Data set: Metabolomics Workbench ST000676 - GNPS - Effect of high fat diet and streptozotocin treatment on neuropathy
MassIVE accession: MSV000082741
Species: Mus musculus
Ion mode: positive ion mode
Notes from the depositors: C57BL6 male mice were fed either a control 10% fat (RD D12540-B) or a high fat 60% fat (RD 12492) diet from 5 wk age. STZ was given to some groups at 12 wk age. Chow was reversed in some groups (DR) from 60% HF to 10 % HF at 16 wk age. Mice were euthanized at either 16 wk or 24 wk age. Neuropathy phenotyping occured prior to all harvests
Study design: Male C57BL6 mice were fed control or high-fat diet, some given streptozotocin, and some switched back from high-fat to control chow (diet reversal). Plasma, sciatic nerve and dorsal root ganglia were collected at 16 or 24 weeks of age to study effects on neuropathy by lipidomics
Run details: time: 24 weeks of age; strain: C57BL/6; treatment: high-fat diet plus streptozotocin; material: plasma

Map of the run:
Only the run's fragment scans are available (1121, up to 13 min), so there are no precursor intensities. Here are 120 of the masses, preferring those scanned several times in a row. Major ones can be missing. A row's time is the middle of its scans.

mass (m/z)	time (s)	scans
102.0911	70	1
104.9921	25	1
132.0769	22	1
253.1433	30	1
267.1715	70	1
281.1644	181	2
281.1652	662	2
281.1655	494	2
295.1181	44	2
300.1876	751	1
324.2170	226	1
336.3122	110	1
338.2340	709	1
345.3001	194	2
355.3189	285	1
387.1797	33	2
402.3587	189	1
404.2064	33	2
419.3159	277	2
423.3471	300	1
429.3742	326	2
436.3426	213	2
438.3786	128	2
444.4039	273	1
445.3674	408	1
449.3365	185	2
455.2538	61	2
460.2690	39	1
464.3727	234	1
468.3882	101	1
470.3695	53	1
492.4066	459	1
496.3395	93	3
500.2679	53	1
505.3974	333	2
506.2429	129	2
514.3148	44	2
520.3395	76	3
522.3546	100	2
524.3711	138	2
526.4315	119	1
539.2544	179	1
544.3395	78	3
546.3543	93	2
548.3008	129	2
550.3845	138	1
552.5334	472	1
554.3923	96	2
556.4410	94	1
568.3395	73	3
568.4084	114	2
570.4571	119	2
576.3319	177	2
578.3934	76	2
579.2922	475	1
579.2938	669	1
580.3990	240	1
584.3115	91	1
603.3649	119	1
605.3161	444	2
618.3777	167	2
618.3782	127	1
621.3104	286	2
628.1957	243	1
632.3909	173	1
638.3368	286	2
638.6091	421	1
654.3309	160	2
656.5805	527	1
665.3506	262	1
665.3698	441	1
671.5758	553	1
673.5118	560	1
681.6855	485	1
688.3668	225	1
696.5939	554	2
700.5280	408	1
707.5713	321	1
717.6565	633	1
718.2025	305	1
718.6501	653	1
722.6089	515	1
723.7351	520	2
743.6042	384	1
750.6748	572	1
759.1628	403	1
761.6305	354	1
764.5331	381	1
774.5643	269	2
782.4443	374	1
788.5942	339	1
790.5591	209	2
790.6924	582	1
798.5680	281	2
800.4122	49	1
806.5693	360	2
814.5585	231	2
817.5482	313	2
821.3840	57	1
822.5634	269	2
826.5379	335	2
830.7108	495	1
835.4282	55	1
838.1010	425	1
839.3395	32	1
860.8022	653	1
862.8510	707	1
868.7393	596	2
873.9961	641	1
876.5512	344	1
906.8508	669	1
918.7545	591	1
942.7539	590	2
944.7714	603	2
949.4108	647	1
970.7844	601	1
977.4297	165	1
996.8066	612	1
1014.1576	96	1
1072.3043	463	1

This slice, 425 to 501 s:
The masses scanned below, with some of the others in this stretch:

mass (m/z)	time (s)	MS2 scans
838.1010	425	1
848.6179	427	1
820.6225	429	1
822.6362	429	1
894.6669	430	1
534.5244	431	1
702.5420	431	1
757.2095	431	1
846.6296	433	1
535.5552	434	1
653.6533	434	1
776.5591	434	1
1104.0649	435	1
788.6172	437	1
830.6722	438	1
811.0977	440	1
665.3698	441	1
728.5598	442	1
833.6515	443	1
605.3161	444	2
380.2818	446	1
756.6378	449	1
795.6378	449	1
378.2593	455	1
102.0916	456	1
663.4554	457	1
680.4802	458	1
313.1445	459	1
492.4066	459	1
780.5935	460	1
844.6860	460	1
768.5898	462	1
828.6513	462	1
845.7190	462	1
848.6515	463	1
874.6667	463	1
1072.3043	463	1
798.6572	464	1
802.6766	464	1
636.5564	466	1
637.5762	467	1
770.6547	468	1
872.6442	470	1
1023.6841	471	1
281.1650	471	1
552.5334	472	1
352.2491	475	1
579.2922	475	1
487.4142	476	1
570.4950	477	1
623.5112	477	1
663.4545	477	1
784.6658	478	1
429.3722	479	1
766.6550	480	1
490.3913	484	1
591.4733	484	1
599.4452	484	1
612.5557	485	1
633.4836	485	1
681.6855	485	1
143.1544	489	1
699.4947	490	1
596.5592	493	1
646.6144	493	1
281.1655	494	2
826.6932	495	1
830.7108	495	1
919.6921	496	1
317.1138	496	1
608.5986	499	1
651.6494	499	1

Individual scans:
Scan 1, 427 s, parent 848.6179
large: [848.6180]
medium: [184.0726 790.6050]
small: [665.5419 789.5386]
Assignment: Tentative composition C49H87NO8P+.
Annotated peaks:
- m/z 848.6180 C49H87NO8P+ precursor
- m/z 789.5386 C46H78O8P+ loss of C3H9N
- m/z 184.0726 C5H15NO4P+

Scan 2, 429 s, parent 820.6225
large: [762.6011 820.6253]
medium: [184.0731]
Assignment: Tentative composition C48H87NO7P+. This scan alone may not settle the call.

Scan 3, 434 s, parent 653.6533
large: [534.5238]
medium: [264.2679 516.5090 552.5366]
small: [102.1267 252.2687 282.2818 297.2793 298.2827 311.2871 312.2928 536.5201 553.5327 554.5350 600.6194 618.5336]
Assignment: Low-mass fragments fit 102.1267 C6H16N+. Candidate ion formulas, none certain: C41H85N2O3+, score 0.10.

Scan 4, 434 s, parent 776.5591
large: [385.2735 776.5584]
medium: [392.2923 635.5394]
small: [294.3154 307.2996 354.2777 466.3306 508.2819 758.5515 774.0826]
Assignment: A weak lead: PE O-40:7, C45H78NO7P, [M+H]+. Confidence 0.51.
Annotated peaks:
- m/z 776.5584 C45H79NO7P+ precursor
- m/z 758.5515 C45H77NO6P+ loss of H2O
- m/z 635.5394 C43H71O3+ loss of C2H8NO4P
- m/z 508.2819 C27H43NO6P+
- m/z 385.2735 C25H37O3+
- m/z 307.2996 C21H39O+

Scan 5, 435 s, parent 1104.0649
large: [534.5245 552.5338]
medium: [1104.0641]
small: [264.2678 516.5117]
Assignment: Tentative composition C70H139N2O6+. Some main peaks are unassigned, so the spectrum may be mixed.

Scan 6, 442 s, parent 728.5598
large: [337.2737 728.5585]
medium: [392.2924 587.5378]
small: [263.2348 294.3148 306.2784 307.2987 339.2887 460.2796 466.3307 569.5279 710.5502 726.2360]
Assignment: A weak lead: PE O-36:3, C41H78NO7P, [M+H]+. Confidence 0.52.
Annotated peaks:
- m/z 728.5585 C41H79NO7P+ precursor
- m/z 710.5502 C41H77NO6P+ loss of H2O
- m/z 587.5378 C39H71O3+ loss of C2H8NO4P
- m/z 460.2796 C23H43NO6P+
- m/z 337.2737 C21H37O3+
- m/z 307.2987 C21H39O+

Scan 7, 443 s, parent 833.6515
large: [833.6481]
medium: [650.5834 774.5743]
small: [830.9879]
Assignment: Probably SM 42:3;O2, C47H91N2O6P, as [M+Na]+. Confidence 0.82.
Annotated peaks:
- m/z 833.6481 C47H91N2NaO6P+ precursor
- m/z 774.5743 C44H82NNaO6P+ loss of C3H9N

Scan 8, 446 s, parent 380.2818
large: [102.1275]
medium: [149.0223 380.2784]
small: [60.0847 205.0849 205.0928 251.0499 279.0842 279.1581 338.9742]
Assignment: Low-mass fragments fit 102.1275 C6H16N+. Candidate ion formulas, none certain: C22H38NO4+, score 0.43.

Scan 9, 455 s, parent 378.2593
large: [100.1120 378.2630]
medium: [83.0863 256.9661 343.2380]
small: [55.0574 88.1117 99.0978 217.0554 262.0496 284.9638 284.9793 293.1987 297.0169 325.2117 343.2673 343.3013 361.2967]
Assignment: Low-mass fragments fit 100.1120 C6H14N+, 83.0863 C6H11+. Candidate ion formulas, none certain: C17H36N3O6+, score 0.08.

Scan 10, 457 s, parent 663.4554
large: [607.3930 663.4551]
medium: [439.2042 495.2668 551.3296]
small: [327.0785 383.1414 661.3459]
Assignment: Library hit: Tris(2,4-di-tert-butylphenyl)phosphate; C42H63O4P; [M+H]+; CC(C)(C)c1ccc(OP(=O)(Oc2ccc(C(C)(C)C)cc2C(C)(C)C)Oc2ccc(C(C)(C)C)cc2C(C)(C)C)c(C(C)(C)C)c1. Class: Organic phosphoric acids and derivatives.
Annotated peaks:
- m/z 663.4551 C42H64O4P+ precursor
- m/z 607.3930 C38H56O4P+ loss of C4H8
- m/z 551.3296 C34H48O4P+ loss of C8H16
- m/z 495.2668 C30H40O4P+ loss of C12H24
- m/z 439.2042 C26H32O4P+
- m/z 383.1414 C22H24O4P+

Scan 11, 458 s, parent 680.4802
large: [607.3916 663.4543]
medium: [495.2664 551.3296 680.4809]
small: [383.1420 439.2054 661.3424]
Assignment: Appears at about the same time as scan 10, and together they fit one molecule, C42H63O4P, as [M+H]+ there and [M+NH4]+ here. [M+NH4]+ of C42H63O4P; best candidate, uncertain: Tris(2,4-di-tert-butylphenyl)phosphate, CC(C)(C)c1ccc(OP(=O)(Oc2ccc(C(C)(C)C)cc2C(C)(C)C)Oc2ccc(C(C)(C)C)cc2C(C)(C)C)c(C(C)(C)C)c1. Confidence 0.61. Class: Organic phosphoric acids and derivatives.
Candidates for C42H63O4P [M+NH4]+, with the chance of each:
- Tris(2,4-di-tert-butylphenyl)phosphate, CC(C)(C)c1ccc(OP(=O)(Oc2ccc(C(C)(C)C)cc2C(C)(C)C)Oc2ccc(C(C)(C)C)cc2C(C)(C)C)c(C(C)(C)C)c1: 61%
- tris(3,5-ditert-butylphenyl) phosphate, CC(C)(C)c1cc(OP(=O)(Oc2cc(C(C)(C)C)cc(C(C)(C)C)c2)Oc2cc(C(C)(C)C)cc(C(C)(C)C)c2)cc(C(C)(C)C)c1: 4%
- something else: 35%
Annotated peaks:
- m/z 680.4809 C42H67NO4P+ precursor
- m/z 663.4543 C42H64O4P+ loss of NH3
- m/z 607.3916 C38H56O4P+ loss of C4H11N
- m/z 551.3296 C34H48O4P+ loss of C8H19N
- m/z 495.2664 C30H40O4P+ loss of C12H27N
- m/z 439.2054 C26H32O4P+

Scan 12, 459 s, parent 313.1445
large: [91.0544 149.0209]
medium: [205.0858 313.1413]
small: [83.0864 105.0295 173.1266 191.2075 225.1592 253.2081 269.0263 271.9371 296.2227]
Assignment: Tentative composition C19H21O4+. This scan alone may not settle the call.

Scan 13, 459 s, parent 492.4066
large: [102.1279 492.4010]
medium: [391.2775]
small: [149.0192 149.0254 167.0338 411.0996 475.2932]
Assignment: Tentative composition C30H54NO4+. Confidence 0.81.

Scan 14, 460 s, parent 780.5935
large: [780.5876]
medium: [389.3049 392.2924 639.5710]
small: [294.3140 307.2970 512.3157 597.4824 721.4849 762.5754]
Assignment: A weak lead: PE O-40:5, C45H82NO7P, [M+H]+. Confidence 0.52.
Annotated peaks:
- m/z 780.5876 C45H83NO7P+ precursor
- m/z 639.5710 C43H75O3+ loss of C2H8NO4P
- m/z 597.4824 C32H70O7P+ loss of C13H13N
- m/z 512.3157 C27H47NO6P+
- m/z 389.3049 C25H41O3+

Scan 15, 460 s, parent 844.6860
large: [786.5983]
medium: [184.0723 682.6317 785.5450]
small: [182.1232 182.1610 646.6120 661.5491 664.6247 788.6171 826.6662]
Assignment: Ion formula C48H94NO10+; adduct and structure open.

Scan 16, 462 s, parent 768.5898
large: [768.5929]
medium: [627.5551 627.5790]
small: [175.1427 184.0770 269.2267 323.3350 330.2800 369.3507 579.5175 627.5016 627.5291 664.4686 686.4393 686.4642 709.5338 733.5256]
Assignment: Tentative composition C44H83NO7P+.

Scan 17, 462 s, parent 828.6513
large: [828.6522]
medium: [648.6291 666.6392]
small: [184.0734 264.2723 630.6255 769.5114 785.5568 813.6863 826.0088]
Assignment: Tentative composition C47H91NO8P+. This scan alone may not settle the call. Confidence 0.67.
Annotated peaks:
- m/z 828.6522 C47H91NO8P+ precursor
- m/z 666.6392 C42H84NO4+ loss of C5H7O4P
- m/z 648.6291 C42H82NO3+ loss of C5H9O5P
- m/z 184.0734 C5H15NO4P+

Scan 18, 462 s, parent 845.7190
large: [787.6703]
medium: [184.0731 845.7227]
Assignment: Ion formula C48H97N2O9+; adduct and structure open. This scan alone may not settle the call.

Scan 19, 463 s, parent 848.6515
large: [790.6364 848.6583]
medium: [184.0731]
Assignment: Tentative composition C50H91NO7P+. This scan alone may not settle the call.

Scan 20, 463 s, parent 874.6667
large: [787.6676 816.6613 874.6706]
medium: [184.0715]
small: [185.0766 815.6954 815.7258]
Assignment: Tentative composition C52H93NO7P+. Confidence 0.65.
Annotated peaks:
- m/z 874.6706 C52H93NO7P+ precursor
- m/z 816.6613 C50H91NO5P+ loss of C2H2O2

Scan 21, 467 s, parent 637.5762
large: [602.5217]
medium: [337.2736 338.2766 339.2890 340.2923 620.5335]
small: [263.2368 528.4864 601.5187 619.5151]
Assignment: Ion formula C40H77O5+; adduct and structure open. This scan alone may not settle the call.

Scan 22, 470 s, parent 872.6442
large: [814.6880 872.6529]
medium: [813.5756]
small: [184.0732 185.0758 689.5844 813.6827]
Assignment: Ion formula C50H92NNaO7P+; adduct and structure open.

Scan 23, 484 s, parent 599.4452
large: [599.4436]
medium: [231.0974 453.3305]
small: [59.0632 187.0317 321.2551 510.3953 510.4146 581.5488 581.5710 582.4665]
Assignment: Tentative composition C39H60NaO3+. Another ion of the same compound would help confirm this.

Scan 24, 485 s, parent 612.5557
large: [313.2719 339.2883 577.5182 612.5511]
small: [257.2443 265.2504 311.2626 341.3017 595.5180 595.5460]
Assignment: Lipid: DG 16:0_18:1 (C37H70O5, [M+NH4]+).
Annotated peaks:
- m/z 612.5511 C37H74NO5+ precursor
- m/z 577.5182 C37H69O4+ loss of H2O + NH3
- m/z 339.2883 C21H39O3+
- m/z 313.2719 C19H37O3+

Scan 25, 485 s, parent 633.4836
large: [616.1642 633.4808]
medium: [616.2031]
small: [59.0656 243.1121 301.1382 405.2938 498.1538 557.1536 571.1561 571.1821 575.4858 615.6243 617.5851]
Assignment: Appears at about the same time as scan 24, and together they fit one molecule, C37H70O5, as [M+NH4]+ there and [M+K]+ here. That would make the ion C37H70KO5+.

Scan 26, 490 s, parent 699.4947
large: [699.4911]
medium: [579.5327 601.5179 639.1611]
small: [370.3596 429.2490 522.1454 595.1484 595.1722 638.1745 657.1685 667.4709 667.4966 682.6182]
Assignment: C37H73NaO8P+; most likely C37H73O8P as [M+Na]+. No structure assigned. Confidence 0.81. Class: Glycerophospholipids.
Annotated peaks:
- m/z 699.4911 C37H73NaO8P+ precursor
- m/z 667.4709 C36H69NaO7P+ loss of CH4O
- m/z 601.5179 C37H70NaO4+ loss of H3PO4
- m/z 579.5327 C35H72NaO4+ loss of C2HO4P

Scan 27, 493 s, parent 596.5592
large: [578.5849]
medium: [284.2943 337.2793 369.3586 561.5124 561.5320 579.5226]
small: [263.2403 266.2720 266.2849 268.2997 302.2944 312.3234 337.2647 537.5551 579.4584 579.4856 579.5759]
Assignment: Ion formula C37H74NO4+; adduct and structure open. This scan alone may not settle the call.

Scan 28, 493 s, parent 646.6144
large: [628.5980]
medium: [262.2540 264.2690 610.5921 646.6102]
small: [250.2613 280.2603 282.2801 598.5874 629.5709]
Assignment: Ion formula C42H80NO3+; adduct and structure open.

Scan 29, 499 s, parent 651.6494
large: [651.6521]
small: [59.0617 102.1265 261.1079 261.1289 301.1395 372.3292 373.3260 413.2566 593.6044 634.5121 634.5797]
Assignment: Tentative composition C42H84NO3+. What was isolated is the M+1 isotope of that ion.

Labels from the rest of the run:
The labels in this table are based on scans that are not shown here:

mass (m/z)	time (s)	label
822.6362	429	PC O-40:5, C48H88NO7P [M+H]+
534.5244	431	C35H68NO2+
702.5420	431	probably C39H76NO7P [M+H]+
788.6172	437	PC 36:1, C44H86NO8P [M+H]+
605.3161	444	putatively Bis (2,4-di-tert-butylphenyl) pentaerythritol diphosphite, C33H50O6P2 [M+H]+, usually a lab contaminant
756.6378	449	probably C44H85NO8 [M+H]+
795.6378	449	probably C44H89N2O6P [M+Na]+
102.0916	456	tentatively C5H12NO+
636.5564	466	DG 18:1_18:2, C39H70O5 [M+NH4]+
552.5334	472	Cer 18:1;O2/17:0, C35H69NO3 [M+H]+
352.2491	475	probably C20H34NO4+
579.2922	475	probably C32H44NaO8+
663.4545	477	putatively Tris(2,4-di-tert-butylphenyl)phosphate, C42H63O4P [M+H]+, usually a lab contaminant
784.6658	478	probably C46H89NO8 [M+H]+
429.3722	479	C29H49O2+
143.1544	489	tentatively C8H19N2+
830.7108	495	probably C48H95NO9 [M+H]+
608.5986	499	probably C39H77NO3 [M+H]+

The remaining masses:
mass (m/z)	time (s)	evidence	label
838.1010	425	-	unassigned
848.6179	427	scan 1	tentatively C49H87NO8P+
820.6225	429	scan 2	tentatively C48H87NO7P+
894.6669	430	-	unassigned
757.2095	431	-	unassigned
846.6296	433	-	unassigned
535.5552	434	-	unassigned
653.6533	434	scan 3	unassigned
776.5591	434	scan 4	tentatively PE O-40:7, C45H78NO7P [M+H]+
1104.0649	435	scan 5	tentatively C70H139N2O6+ (the spectrum may be mixed)
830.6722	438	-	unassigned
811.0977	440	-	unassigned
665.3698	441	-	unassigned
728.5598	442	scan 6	tentatively PE O-36:3, C41H78NO7P [M+H]+
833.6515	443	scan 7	likely SM 42:3;O2, C47H91N2O6P [M+Na]+
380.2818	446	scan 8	unassigned
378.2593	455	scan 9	unassigned
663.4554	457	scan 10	putatively Tris(2,4-di-tert-butylphenyl)phosphate, C42H63O4P [M+H]+, usually a lab contaminant
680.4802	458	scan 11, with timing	probably [M+NH4]+ of the molecule that gives 663.4554 (putatively Tris(2,4-di-tert-butylphenyl)phosphate), usually a lab contaminant
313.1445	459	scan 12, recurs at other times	tentatively C19H21O4+ (perhaps background, or a peak's tail)
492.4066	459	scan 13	tentatively C30H54NO4+
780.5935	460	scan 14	tentatively PE O-40:5, C45H82NO7P [M+H]+
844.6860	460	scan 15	probably C48H94NO10+
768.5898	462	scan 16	tentatively C44H83NO7P+
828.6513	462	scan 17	tentatively C47H91NO8P+
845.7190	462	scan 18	probably C48H97N2O9+
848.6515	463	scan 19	tentatively C50H91NO7P+
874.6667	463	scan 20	tentatively C52H93NO7P+
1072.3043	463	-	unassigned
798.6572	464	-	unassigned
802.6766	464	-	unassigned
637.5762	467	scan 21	probably C40H77O5+
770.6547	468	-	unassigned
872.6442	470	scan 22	probably C50H92NNaO7P+
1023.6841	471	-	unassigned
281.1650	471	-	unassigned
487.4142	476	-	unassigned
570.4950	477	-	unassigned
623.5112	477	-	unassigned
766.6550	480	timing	probably [M+H-H2O]+ of the molecule that gives 784.6658 (C46H89NO8)
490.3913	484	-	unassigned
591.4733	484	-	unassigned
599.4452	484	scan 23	tentatively C39H60NaO3+
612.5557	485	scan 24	DG 16:0_18:1, C37H70O5 [M+NH4]+
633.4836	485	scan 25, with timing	probably [M+K]+ of the molecule that gives 612.5557 (DG 16:0_18:1)
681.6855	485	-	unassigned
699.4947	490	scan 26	probably C37H73O8P [M+Na]+
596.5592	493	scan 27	probably C37H74NO4+
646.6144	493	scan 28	probably C42H80NO3+
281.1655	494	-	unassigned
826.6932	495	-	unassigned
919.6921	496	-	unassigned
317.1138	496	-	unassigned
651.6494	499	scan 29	perhaps an isotope peak of C42H84NO3+

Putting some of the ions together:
- At 457 s, 2 masses probably come from one molecule, putatively Tris(2,4-di-tert-butylphenyl)phosphate (C42H63O4P), usually a lab contaminant: 663.4554 [M+H]+ and 680.4802 [M+NH4]+.
- At 478 s, 2 masses probably come from one molecule, C46H89NO8: 784.6658 [M+H]+ and 766.6550 [M+H-H2O]+.
- At 485 s, 2 masses probably come from one molecule, DG 16:0_18:1 (C37H70O5): 612.5557 [M+NH4]+ and 633.4836 [M+K]+.